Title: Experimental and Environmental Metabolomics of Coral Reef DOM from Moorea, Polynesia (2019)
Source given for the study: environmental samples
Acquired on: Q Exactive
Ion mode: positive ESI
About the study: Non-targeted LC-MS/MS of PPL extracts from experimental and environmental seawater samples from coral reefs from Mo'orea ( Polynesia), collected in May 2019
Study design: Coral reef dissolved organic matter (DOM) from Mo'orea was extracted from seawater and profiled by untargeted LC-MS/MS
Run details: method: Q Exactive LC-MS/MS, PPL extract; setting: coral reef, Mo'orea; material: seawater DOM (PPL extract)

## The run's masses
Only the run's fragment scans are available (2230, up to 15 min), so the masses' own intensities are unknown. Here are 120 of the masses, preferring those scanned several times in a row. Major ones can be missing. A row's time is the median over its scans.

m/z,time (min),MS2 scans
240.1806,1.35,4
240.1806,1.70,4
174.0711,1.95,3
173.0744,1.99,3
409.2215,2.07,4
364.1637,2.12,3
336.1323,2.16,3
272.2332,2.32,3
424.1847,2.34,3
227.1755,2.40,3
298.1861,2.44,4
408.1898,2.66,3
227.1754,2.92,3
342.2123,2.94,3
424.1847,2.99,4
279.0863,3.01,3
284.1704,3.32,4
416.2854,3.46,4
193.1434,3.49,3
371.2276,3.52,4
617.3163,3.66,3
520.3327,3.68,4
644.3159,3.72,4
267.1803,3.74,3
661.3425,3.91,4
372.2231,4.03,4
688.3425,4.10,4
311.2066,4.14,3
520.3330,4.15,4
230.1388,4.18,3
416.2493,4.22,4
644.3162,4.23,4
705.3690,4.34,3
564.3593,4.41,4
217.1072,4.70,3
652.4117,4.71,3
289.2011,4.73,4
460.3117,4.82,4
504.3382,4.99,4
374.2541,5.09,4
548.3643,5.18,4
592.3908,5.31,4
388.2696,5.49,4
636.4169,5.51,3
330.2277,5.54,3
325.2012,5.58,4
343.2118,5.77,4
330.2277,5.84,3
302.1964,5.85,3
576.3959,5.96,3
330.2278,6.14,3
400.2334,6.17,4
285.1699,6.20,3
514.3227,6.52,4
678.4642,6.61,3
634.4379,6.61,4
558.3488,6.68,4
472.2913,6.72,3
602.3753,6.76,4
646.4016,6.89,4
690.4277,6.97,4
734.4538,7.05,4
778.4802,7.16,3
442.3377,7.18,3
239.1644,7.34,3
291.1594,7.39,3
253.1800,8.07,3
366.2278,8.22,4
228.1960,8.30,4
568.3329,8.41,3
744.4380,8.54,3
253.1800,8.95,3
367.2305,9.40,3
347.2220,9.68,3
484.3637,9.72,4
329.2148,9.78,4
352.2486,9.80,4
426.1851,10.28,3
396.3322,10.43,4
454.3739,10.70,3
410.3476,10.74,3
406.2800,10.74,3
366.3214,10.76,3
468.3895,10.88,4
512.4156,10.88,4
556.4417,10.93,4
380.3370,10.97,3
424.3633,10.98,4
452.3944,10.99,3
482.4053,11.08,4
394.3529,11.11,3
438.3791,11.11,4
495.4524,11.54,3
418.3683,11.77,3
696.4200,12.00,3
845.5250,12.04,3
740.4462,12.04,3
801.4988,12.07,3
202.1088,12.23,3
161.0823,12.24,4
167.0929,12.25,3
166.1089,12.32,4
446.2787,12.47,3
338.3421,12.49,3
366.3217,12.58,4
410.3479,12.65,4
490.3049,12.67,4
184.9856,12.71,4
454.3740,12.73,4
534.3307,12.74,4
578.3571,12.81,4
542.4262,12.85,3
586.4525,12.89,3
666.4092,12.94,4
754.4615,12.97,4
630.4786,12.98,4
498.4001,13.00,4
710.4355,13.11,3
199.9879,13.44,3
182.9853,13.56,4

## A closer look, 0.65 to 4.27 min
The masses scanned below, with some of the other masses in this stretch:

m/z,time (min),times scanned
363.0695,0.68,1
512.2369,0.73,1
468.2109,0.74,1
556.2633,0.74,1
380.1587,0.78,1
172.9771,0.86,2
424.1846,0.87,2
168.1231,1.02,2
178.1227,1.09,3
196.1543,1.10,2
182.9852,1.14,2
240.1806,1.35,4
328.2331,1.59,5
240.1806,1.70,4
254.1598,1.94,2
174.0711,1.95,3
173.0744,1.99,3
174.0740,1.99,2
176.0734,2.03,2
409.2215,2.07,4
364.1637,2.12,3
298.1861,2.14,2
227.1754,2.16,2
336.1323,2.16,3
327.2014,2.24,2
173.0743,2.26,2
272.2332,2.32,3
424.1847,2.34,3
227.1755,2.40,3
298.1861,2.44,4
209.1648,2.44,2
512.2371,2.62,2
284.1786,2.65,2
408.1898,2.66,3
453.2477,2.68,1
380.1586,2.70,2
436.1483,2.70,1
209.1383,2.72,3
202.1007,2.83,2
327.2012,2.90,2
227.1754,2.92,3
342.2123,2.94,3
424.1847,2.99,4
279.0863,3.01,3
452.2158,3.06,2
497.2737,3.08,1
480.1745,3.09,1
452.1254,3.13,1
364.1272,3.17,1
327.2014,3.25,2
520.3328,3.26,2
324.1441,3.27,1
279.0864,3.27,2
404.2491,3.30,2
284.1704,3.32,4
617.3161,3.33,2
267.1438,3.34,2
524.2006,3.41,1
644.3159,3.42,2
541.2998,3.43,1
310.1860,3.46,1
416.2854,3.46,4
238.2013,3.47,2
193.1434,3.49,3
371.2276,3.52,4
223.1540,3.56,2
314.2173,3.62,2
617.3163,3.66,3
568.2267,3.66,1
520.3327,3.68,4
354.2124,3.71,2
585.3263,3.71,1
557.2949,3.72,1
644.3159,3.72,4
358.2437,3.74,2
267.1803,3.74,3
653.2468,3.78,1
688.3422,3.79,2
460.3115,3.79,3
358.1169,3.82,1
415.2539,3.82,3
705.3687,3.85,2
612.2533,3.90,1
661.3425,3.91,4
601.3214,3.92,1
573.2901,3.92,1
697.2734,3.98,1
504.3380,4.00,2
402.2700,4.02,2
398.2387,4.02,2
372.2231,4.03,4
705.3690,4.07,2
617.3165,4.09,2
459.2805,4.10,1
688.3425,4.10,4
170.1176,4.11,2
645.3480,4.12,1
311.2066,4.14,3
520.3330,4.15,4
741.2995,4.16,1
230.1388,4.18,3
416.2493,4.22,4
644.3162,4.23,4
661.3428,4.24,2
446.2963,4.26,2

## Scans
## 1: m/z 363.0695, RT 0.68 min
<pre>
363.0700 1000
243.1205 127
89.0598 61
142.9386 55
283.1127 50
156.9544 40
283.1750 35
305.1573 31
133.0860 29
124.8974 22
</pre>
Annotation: Mass differences fit SO3 to 283.1127. Small ions: 89.0598 C4H9O2+.

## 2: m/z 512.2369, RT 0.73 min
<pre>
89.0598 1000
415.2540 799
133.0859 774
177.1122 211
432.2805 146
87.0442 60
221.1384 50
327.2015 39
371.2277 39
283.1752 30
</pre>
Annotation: [M+NH4]+ of C18H38O13S, probably O=S(=O)(O)OCCOCCOCCOCCOCCOCCOCCOCCOCCO. Class: Organic sulfuric acids and derivatives.
Peaks: 415.2540 C18H39O10+ (loss of H3NO3S) | 221.1384 C10H21O5+ | 177.1122 C8H17O4+ | 89.0598 C4H9O2+ | 87.0442 C4H7O2+
Chance of each structure for C18H38O13S [M+NH4]+: O=S(=O)(O)OCCOCCOCCOCCOCCOCCOCCOCCOCCO (0.72) | something else (0.28)

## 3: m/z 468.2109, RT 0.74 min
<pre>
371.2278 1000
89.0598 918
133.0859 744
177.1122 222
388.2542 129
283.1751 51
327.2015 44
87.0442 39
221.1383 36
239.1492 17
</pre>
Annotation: Tentatively O=S(=O)(O)OCCOCCOCCOCCOCCOCCOCCOCCO or a related isomer (C16H34O12S, [M+NH4]+).
Peaks: 371.2278 C16H35O9+ (loss of H3NO3S) | 327.2015 C14H31O8+ | 283.1751 C12H27O7+ | 177.1122 C8H17O4+ | 89.0598 C4H9O2+
Chance of each structure for C16H34O12S [M+NH4]+: O=S(=O)(O)OCCOCCOCCOCCOCCOCCOCCOCCO (0.39) | something else (0.61)

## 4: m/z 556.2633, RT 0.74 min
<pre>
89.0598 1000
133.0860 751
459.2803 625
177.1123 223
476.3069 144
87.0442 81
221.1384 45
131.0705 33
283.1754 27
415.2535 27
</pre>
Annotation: [M+NH4]+ of C20H42O14S; best candidate, uncertain: O=S(=O)(O)OCCOCCOCCOCCOCCOCCOCCOCCOCCOCCO.
Peaks: 459.2803 C20H43O11+ (loss of H3NO3S) | 221.1384 C10H21O5+ | 177.1123 C8H17O4+ | 89.0598 C4H9O2+ | 87.0442 C4H7O2+
Chance of each structure for C20H42O14S [M+NH4]+: O=S(=O)(O)OCCOCCOCCOCCOCCOCCOCCOCCOCCOCCO (0.65) | something else (0.35)

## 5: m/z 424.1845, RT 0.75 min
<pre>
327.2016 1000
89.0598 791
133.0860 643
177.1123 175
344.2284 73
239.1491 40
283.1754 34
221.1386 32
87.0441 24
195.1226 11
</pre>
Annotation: Tentatively O=S(=O)(O)OCCOCCOCCOCCOCCOCCOCCO or a related isomer (C14H30O11S, [M+NH4]+). Class: Organic sulfuric acids and derivatives.
Peaks: 327.2016 C14H31O8+ (loss of H3NO3S) | 239.1491 C10H23O6+ | 177.1123 C8H17O4+ | 89.0598 C4H9O2+
Chance of each structure for C14H30O11S [M+NH4]+: O=S(=O)(O)OCCOCCOCCOCCOCCOCCOCCO (0.40) | something else (0.60)

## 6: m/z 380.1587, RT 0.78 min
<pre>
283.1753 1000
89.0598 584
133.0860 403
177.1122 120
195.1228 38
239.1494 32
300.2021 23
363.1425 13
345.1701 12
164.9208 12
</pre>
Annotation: Tentatively O=S(=O)(O)OCCOCCOCCOCCOCCOCCO or a related isomer (C12H26O10S, [M+NH4]+). Class: Organic sulfuric acids and derivatives.
Peaks: 283.1753 C12H27O7+ (loss of H3NO3S) | 177.1122 C8H17O4+ | 89.0598 C4H9O2+
Chance of each structure for C12H26O10S [M+NH4]+: O=S(=O)(O)OCCOCCOCCOCCOCCOCCO (0.37) | something else (0.63)

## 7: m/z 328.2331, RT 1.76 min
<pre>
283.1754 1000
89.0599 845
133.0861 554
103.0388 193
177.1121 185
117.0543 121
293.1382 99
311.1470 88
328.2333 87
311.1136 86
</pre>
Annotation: C14H34NO7+; most likely C14H30O7 as [M+NH4]+. No structure assigned. Class: Organooxygen compounds.
Peaks: 328.2333 precursor | 283.1754 C12H27O7+ (loss of C2H7N) | 177.1121 C8H17O4+ | 117.0543 C5H9O3+ | 103.0388 C4H7O3+ | 89.0599 C4H9O2+
Chance of each structure for C14H30O7 [M+NH4]+: CCOCCOCCOCCOCCOCCOCCO (0.38) | CCC(O)COCCOCCOCCOCCOCCO (0.04) | something else (0.58)

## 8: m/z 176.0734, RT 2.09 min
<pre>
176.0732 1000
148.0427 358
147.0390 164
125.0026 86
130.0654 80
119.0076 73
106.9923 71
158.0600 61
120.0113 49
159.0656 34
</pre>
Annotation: Mass differences fit C2H4 to 148.0427, C4H8 to 120.0113.

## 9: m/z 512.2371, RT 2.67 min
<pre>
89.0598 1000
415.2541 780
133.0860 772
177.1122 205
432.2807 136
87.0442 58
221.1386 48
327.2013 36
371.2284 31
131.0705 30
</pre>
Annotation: [M+NH4]+ of C18H38O13S, probably O=S(=O)(O)OCCOCCOCCOCCOCCOCCOCCOCCOCCO. Class: Organic sulfuric acids and derivatives.
Peaks: 415.2541 C18H39O10+ (loss of H3NO3S) | 221.1386 C10H21O5+ | 177.1122 C8H17O4+ | 89.0598 C4H9O2+ | 87.0442 C4H7O2+
Chance of each structure for C18H38O13S [M+NH4]+: O=S(=O)(O)OCCOCCOCCOCCOCCOCCOCCOCCOCCO (0.72) | something else (0.28)

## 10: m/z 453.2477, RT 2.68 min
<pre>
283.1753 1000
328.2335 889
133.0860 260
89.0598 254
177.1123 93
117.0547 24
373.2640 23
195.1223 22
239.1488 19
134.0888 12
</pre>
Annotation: Small ions: 89.0598 C4H9O2+.

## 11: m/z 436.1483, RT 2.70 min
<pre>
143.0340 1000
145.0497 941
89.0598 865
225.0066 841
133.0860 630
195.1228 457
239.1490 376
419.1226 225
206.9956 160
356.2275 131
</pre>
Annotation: Ranked ion formulas (unconfirmed): C16H27N3O9P+, score 0.59; C17H27ClN3O8+, score 0.22; C21H23N3NaO6+, score 0.15. If C16H27N3O9P+: assigned ions: 419.1226 C16H24N2O9P+, 239.1490 C10H23O6+, 225.0066 C8H6N2O4P+, 195.1228 C8H19O5+, 145.0497 C6H9O4+, 143.0340 C6H7O4+, 89.0598 C4H9O2+. Mass differences fit NH3 to 419.1226.

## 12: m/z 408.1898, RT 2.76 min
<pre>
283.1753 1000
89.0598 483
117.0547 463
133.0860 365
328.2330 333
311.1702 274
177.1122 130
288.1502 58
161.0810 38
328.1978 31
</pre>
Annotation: Mass differences fit SO3 to 328.2330. Small ions: 117.0547 C5H9O3+, 89.0598 C4H9O2+.

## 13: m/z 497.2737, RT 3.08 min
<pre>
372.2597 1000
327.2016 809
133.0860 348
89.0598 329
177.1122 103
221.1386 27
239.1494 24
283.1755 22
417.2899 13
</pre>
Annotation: Small ions: 89.0598 C4H9O2+.

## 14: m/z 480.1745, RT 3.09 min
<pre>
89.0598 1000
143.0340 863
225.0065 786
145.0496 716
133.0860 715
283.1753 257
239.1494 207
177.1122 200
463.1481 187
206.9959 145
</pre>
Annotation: C16H34NO13S+; most likely C16H30O13S as [M+NH4]+. No structure assigned.
Peaks: 463.1481 C16H31O13S+ (loss of NH3) | 283.1753 C12H27O7+ | 239.1494 C10H23O6+ | 225.0065 C6H9O7S+ | 206.9959 C6H7O6S+ | 177.1122 C8H17O4+ | 145.0496 C6H9O4+ | 143.0340 C6H7O4+ | 89.0598 C4H9O2+
Chance of each structure for C16H30O13S [M+NH4]+: O=C(O)CC(C(=O)OCCOCCOCCOCCOCCOCCO)S(=O)(=O)O (0.30) | something else (0.70)

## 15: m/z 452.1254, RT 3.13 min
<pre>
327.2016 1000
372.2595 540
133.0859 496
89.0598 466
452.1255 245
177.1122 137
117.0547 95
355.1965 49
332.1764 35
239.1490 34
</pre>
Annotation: Small ions: 117.0547 C5H9O3+, 89.0598 C4H9O2+.

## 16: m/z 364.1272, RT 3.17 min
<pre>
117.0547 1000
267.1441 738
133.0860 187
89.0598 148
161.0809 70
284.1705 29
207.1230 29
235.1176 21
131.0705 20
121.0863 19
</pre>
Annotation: C11H26NO10S+; most likely C11H22O10S as [M+NH4]+. No structure assigned.
Peaks: 267.1441 C11H23O7+ (loss of H3NO3S) | 161.0809 C7H13O4+ | 117.0547 C5H9O3+ | 89.0598 C4H9O2+
Chance of each structure for C11H22O10S [M+NH4]+: COC(=O)COCCOCCOCCOCCOS(=O)(=O)O (in silico) (0.22) | something else (0.78)

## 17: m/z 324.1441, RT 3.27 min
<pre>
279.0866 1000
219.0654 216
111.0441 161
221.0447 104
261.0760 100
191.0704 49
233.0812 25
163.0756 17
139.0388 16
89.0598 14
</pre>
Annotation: Best ion formula, uncertain: C16H22NO6+.
Peaks: 279.0866 C14H15O6+ (loss of C2H7N) | 261.0760 C14H13O5+ | 221.0447 C11H9O5+ | 219.0654 C12H11O4+ | 191.0704 C11H11O3+ | 111.0441 C6H7O2+

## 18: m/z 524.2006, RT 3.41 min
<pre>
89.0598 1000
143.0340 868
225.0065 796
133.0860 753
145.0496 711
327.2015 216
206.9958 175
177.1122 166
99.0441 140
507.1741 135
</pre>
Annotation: Best ion formula, uncertain: C18H38NO14S+.
Peaks: 507.1741 C18H35O14S+ (loss of NH3) | 327.2015 C14H31O8+ | 225.0065 C6H9O7S+ | 206.9958 C6H7O6S+ | 177.1122 C8H17O4+ | 145.0496 C6H9O4+ | 143.0340 C6H7O4+ | 99.0441 C5H7O2+ | 89.0598 C4H9O2+
Chance of each structure for C18H34O14S [M+NH4]+: O=C(O)CC(C(=O)OCCOCCOCCOCCOCCOCCOCCO)S(=O)(=O)O (in silico) (0.09) | O=C(CC(C(=O)O)S(=O)(=O)O)OCCOCCOCCOCCOCCOCCOCCO (in silico) (0.03) | something else (0.88)

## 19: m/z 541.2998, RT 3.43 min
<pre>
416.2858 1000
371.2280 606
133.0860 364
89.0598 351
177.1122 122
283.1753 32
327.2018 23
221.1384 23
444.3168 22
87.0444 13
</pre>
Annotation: Small ions: 89.0598 C4H9O2+.

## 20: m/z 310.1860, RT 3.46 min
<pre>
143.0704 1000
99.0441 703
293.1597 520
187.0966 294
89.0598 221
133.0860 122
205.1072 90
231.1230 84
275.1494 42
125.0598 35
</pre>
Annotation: C13H28NO7+; most likely C13H24O7 as [M+NH4]+. No structure assigned.
Peaks: 293.1597 C13H25O7+ (loss of NH3) | 275.1494 C13H23O6+ (loss of H2O + NH3) | 231.1230 C11H19O5+ | 205.1072 C9H17O5+ | 143.0704 C7H11O3+ | 99.0441 C5H7O2+ | 89.0598 C4H9O2+

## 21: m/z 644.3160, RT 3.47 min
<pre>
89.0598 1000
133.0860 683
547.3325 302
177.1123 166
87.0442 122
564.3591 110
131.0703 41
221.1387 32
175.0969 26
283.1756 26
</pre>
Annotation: [M+NH4]+ of C24H50O16S; best candidate, uncertain: O=S(=O)(O)OCCOCCOCCOCCOCCOCCOCCOCCOCCOCCOCCOCCO.
Peaks: 547.3325 C24H51O13+ (loss of H3NO3S) | 177.1123 C8H17O4+ | 131.0703 C6H11O3+ | 89.0598 C4H9O2+ | 87.0442 C4H7O2+
Chance of each structure for C24H50O16S [M+NH4]+: O=S(=O)(O)OCCOCCOCCOCCOCCOCCOCCOCCOCCOCCOCCOCCO (0.64) | something else (0.36)

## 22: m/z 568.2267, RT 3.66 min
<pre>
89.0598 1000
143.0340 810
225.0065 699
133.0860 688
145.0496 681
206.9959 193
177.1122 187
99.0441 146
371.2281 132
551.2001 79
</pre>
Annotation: Ranked ion formulas (unconfirmed): C20H42NO15S+, score 0.10. Small ions: 145.0496 C6H9O4+, 143.0340 C6H7O4+, 99.0441 C5H7O2+, 89.0598 C4H9O2+.

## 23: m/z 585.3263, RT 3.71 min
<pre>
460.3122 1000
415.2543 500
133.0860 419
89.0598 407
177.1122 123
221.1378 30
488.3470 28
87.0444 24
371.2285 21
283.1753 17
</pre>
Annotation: Small ions: 89.0598 C4H9O2+.

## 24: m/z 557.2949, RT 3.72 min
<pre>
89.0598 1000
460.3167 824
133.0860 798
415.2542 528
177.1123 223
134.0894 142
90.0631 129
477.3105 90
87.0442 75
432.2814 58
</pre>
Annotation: Small ions: 89.0598 C4H9O2+, 87.0442 C4H7O2+.

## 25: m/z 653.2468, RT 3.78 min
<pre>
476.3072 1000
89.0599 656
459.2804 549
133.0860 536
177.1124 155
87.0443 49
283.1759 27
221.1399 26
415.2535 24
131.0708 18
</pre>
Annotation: Small ions: 89.0599 C4H9O2+.

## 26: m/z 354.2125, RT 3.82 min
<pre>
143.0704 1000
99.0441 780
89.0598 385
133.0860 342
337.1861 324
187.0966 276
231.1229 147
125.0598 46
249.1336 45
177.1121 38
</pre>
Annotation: C15H32NO8+; most likely C15H28O8 as [M+NH4]+. No structure assigned.
Peaks: 337.1861 C15H29O8+ (loss of NH3) | 249.1336 C11H21O6+ | 187.0966 C9H15O4+ | 143.0704 C7H11O3+ | 125.0598 C7H9O2+ | 99.0441 C5H7O2+ | 89.0598 C4H9O2+

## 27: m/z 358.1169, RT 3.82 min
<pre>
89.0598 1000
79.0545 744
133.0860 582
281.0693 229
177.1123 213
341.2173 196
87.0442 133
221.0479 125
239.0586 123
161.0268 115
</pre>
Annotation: Ranked ion formulas (unconfirmed): C12H24NO9S+, score 0.49. Small ions: 89.0598 C4H9O2+, 87.0442 C4H7O2+, 79.0545 C6H7+.

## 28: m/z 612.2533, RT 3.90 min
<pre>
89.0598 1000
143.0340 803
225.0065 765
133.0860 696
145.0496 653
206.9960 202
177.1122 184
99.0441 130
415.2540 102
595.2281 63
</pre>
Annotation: Ranked ion formulas (unconfirmed): C22H46NO16S+, score 0.11. Small ions: 145.0496 C6H9O4+, 143.0340 C6H7O4+, 99.0441 C5H7O2+, 89.0598 C4H9O2+.

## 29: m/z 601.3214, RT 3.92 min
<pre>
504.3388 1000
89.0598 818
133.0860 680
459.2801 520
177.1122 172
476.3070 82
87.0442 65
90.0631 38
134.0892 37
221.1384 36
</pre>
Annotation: Best ion formula, uncertain: C30H49O12+. This spectrum alone may not be enough to confirm it.
Peaks: 459.2801 C20H43O11+ | 177.1122 C8H17O4+ | 89.0598 C4H9O2+ | 87.0442 C4H7O2+
Chance of each structure for C30H48O12 [M+H]+: (AA-BD)3 cyclic, O=C1CCCCC(=O)OCCCCOC(=O)CCCCC(=O)OCCCCOC(=O)CCCCC(=O)OCCCCO1 (0.44) | something else (0.56)

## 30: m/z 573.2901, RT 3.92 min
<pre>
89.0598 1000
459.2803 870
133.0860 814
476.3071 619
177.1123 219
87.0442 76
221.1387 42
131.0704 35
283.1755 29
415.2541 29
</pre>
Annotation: Best ion formula, uncertain: C20H49N2O14S+. Another ion of the same compound would help confirm this.
Peaks: 221.1387 C10H21O5+ | 177.1123 C8H17O4+ | 89.0598 C4H9O2+ | 87.0442 C4H7O2+

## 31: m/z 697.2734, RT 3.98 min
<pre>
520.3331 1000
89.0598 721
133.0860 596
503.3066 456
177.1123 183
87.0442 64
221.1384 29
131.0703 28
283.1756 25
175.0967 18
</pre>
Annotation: Small ions: 89.0598 C4H9O2+, 87.0442 C4H7O2+.

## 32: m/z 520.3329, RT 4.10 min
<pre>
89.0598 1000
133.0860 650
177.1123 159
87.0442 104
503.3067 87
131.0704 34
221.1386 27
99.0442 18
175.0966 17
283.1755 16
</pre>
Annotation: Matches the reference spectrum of undecaethylene glycol. Formula C22H46O12, ion [M+NH4]+, structure OCCOCCOCCOCCOCCOCCOCCOCCOCCOCCOCCO. No standard was run, so an isomer is possible. Compound class: Organic oxygen compounds > Organooxygen compounds.
Peaks: 503.3067 C22H47O12+ (loss of NH3) | 221.1386 C10H21O5+ | 177.1123 C8H17O4+ | 175.0966 C8H15O4+ | 131.0704 C6H11O3+ | 89.0598 C4H9O2+ | 87.0442 C4H7O2+

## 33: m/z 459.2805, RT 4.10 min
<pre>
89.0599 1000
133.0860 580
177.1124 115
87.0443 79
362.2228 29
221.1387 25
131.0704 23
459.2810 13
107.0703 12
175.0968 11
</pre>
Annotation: Ion formula C20H43O11+; adduct and structure open. Class: Organooxygen compounds.
Peaks: 459.2810 precursor | 177.1124 C8H17O4+ | 89.0599 C4H9O2+ | 87.0443 C4H7O2+

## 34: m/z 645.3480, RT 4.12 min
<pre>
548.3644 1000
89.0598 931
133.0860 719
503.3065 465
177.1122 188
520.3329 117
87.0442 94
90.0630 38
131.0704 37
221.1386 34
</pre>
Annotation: Small ions: 89.0598 C4H9O2+, 87.0442 C4H7O2+.

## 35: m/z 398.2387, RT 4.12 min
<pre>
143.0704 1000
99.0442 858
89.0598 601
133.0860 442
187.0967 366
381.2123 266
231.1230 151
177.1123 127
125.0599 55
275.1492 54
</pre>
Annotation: C17H36NO9+; most likely C17H32O9 as [M+NH4]+. No structure assigned.
Peaks: 381.2123 C17H33O9+ (loss of NH3) | 187.0967 C9H15O4+ | 177.1123 C8H17O4+ | 143.0704 C7H11O3+ | 125.0599 C7H9O2+ | 99.0442 C5H7O2+ | 89.0598 C4H9O2+
Chance of each structure for C17H32O9 [M+NH4]+: C=CC(=O)OCCOCCOCCOCCOCCOCCOCCO (0.18) | something else (0.82)

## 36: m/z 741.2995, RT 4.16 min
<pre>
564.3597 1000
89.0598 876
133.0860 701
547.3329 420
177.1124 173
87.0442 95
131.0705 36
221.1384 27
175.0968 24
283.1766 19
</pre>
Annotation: Ranked ion formulas (unconfirmed): C38H51ClNaO11+, score 0.13. Small ions: 89.0598 C4H9O2+, 87.0442 C4H7O2+.

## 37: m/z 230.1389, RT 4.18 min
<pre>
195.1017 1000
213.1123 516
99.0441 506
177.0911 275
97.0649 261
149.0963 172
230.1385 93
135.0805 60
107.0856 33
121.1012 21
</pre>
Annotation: Ion formula C11H20NO4+; adduct and structure open. Class: Lactones.
Peaks: 230.1385 precursor | 213.1123 C11H17O4+ (loss of NH3) | 195.1017 C11H15O3+ (loss of H2O + NH3) | 177.0911 C11H13O2+ (loss of 2 H2O + NH3) | 149.0963 C10H13O+ | 135.0805 C9H11O+ | 99.0441 C5H7O2+ | 97.0649 C6H9O+

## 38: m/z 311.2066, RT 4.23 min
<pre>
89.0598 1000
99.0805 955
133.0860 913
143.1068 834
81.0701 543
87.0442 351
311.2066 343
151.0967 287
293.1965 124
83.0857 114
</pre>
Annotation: C14H31O7+; most likely C14H30O7 as [M+H]+. No structure assigned.
Peaks: 311.2066 precursor | 293.1965 C14H29O6+ (loss of H2O) | 151.0967 C6H15O4+ | 143.1068 C8H15O2+ | 99.0805 C6H11O+ | 89.0598 C4H9O2+ | 87.0442 C4H7O2+ | 83.0857 C6H11+ | 81.0701 C6H9+

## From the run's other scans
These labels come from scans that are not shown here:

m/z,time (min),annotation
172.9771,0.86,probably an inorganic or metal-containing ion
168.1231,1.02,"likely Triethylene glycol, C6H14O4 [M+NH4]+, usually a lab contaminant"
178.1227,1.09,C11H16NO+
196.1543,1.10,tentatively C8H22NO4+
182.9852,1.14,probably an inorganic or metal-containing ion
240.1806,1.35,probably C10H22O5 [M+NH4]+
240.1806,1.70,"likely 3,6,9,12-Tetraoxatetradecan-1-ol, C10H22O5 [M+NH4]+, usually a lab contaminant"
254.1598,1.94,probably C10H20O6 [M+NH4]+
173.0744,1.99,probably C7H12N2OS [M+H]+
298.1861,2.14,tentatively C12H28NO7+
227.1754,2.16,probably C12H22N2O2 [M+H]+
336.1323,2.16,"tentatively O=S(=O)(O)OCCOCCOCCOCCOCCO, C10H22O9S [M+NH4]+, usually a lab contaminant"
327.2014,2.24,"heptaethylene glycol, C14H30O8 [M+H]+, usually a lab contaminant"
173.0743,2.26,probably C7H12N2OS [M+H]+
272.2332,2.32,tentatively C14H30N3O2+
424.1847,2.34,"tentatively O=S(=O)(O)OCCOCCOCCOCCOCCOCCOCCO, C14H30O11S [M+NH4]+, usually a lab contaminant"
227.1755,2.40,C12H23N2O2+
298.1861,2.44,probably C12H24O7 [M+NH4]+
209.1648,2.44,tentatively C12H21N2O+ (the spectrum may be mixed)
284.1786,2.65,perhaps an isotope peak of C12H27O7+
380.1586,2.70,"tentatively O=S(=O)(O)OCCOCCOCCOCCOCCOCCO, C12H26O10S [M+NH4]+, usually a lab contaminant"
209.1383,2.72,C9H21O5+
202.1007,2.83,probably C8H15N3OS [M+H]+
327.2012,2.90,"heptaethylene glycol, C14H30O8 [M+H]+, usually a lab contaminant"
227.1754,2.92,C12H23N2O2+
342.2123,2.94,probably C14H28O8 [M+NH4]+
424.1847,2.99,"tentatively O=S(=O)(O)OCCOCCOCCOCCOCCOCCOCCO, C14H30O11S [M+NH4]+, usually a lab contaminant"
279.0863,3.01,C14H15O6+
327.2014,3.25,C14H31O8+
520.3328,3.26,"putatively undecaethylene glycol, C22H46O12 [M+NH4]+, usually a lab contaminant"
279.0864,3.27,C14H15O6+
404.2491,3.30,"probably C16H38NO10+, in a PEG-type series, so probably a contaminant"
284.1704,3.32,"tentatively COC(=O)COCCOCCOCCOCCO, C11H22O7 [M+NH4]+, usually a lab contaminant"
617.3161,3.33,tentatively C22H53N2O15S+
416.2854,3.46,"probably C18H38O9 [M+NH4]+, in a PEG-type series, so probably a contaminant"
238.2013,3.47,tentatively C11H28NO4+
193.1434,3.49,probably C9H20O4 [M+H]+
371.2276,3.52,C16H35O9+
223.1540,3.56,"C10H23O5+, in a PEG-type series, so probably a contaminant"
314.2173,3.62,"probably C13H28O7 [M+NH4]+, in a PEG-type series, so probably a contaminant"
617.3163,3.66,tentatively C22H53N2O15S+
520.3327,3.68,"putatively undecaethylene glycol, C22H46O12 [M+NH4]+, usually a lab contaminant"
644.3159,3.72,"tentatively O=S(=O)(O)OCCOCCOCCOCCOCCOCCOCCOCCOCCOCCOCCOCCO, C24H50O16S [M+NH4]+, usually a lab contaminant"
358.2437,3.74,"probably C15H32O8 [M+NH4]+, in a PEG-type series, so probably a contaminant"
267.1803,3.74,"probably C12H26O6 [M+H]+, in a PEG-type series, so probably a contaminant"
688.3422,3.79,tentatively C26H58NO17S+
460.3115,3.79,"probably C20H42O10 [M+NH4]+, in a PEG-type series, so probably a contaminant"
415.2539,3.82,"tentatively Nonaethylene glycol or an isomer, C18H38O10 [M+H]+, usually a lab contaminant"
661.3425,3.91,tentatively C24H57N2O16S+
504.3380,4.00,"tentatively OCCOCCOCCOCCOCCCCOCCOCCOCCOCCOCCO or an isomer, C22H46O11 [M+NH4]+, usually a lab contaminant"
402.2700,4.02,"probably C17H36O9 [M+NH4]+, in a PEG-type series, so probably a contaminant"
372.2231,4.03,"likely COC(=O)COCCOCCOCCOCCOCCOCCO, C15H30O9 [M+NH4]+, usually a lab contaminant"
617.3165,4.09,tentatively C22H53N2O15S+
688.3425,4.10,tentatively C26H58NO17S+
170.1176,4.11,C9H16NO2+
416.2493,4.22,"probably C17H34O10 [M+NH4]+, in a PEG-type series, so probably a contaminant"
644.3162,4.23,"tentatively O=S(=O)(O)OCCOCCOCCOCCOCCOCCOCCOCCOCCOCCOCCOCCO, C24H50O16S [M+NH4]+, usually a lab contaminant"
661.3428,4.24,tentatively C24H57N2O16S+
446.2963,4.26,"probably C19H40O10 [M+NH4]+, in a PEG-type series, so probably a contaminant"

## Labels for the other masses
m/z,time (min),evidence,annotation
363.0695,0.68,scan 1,unlabelled
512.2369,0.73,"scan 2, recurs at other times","likely O=S(=O)(O)OCCOCCOCCOCCOCCOCCOCCOCCOCCO, C18H38O13S [M+NH4]+, usually a lab contaminant (perhaps background, or a peak's tail)"
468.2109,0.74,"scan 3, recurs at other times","tentatively O=S(=O)(O)OCCOCCOCCOCCOCCOCCOCCOCCO or an isomer, C16H34O12S [M+NH4]+, usually a lab contaminant (perhaps background, or a peak's tail)"
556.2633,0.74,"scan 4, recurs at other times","tentatively O=S(=O)(O)OCCOCCOCCOCCOCCOCCOCCOCCOCCOCCO, C20H42O14S [M+NH4]+, usually a lab contaminant (perhaps background, or a peak's tail)"
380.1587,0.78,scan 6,"tentatively O=S(=O)(O)OCCOCCOCCOCCOCCOCCO or an isomer, C12H26O10S [M+NH4]+, usually a lab contaminant"
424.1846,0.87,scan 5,"tentatively O=S(=O)(O)OCCOCCOCCOCCOCCOCCOCCO or an isomer, C14H30O11S [M+NH4]+, usually a lab contaminant"
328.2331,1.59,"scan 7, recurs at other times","probably C14H30O7 [M+NH4]+ (perhaps background, or a peak's tail)"
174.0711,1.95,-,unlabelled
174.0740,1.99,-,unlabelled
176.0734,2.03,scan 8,unlabelled
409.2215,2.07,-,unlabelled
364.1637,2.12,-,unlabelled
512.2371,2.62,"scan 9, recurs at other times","likely O=S(=O)(O)OCCOCCOCCOCCOCCOCCOCCOCCOCCO, C18H38O13S [M+NH4]+, usually a lab contaminant (perhaps background, or a peak's tail)"
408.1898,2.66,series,"likely a PEG-type polymer or detergent, one of a series 44.026 Da apart in neutral mass"
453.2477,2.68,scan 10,unlabelled
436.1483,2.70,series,"likely a PEG-type polymer or detergent, one of a series 44.026 Da apart in neutral mass"
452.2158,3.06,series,"likely a PEG-type polymer or detergent, one of a series 44.026 Da apart in neutral mass"
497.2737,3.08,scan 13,unlabelled
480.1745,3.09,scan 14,"probably C16H30O13S [M+NH4]+, in a PEG-type series, so probably a contaminant"
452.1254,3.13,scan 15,unlabelled
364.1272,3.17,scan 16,"probably C11H22O10S [M+NH4]+, in a PEG-type series, so probably a contaminant"
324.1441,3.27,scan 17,tentatively C16H22NO6+
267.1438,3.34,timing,"probably [M+H]+ of the molecule that gives 284.1704 (tentatively COC(=O)COCCOCCOCCOCCO), usually a lab contaminant"
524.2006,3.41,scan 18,"tentatively C18H38NO14S+, in a PEG-type series, so probably a contaminant"
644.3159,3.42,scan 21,"tentatively O=S(=O)(O)OCCOCCOCCOCCOCCOCCOCCOCCOCCOCCOCCOCCO, C24H50O16S [M+NH4]+, usually a lab contaminant"
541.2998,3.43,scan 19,unlabelled
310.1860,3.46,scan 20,probably C13H24O7 [M+NH4]+
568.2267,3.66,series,"likely a PEG-type polymer or detergent, one of a series 44.026 Da apart in neutral mass"
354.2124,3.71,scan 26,probably C15H28O8 [M+NH4]+
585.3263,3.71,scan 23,unlabelled
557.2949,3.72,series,"likely a PEG-type polymer or detergent, one of a series 44.026 Da apart in neutral mass"
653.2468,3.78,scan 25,unlabelled
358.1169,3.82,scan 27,unlabelled
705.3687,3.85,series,"likely a PEG-type polymer or detergent, one of a series 44.026 Da apart in neutral mass"
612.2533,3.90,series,"likely a PEG-type polymer or detergent, one of a series 44.026 Da apart in neutral mass"
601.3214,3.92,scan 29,"tentatively C30H49O12+, in a PEG-type series, so probably a contaminant"
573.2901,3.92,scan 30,tentatively C20H49N2O14S+
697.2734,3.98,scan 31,unlabelled
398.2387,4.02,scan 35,probably C17H32O9 [M+NH4]+
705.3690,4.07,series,"likely a PEG-type polymer or detergent, one of a series 44.026 Da apart in neutral mass"
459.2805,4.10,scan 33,C20H43O11+
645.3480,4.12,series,"likely a PEG-type polymer or detergent, one of a series 44.026 Da apart in neutral mass"
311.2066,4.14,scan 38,"probably C14H30O7 [M+H]+, in a PEG-type series, so probably a contaminant"
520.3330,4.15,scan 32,"putatively undecaethylene glycol, C22H46O12 [M+NH4]+, usually a lab contaminant"
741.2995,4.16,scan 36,unlabelled
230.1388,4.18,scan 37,C11H20NO4+

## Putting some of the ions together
- At 3.32 min, 2 masses probably come from one molecule, tentatively COC(=O)COCCOCCOCCOCCO (C11H22O7), usually a lab contaminant: 284.1704 [M+NH4]+ and 267.1438 [M+H]+.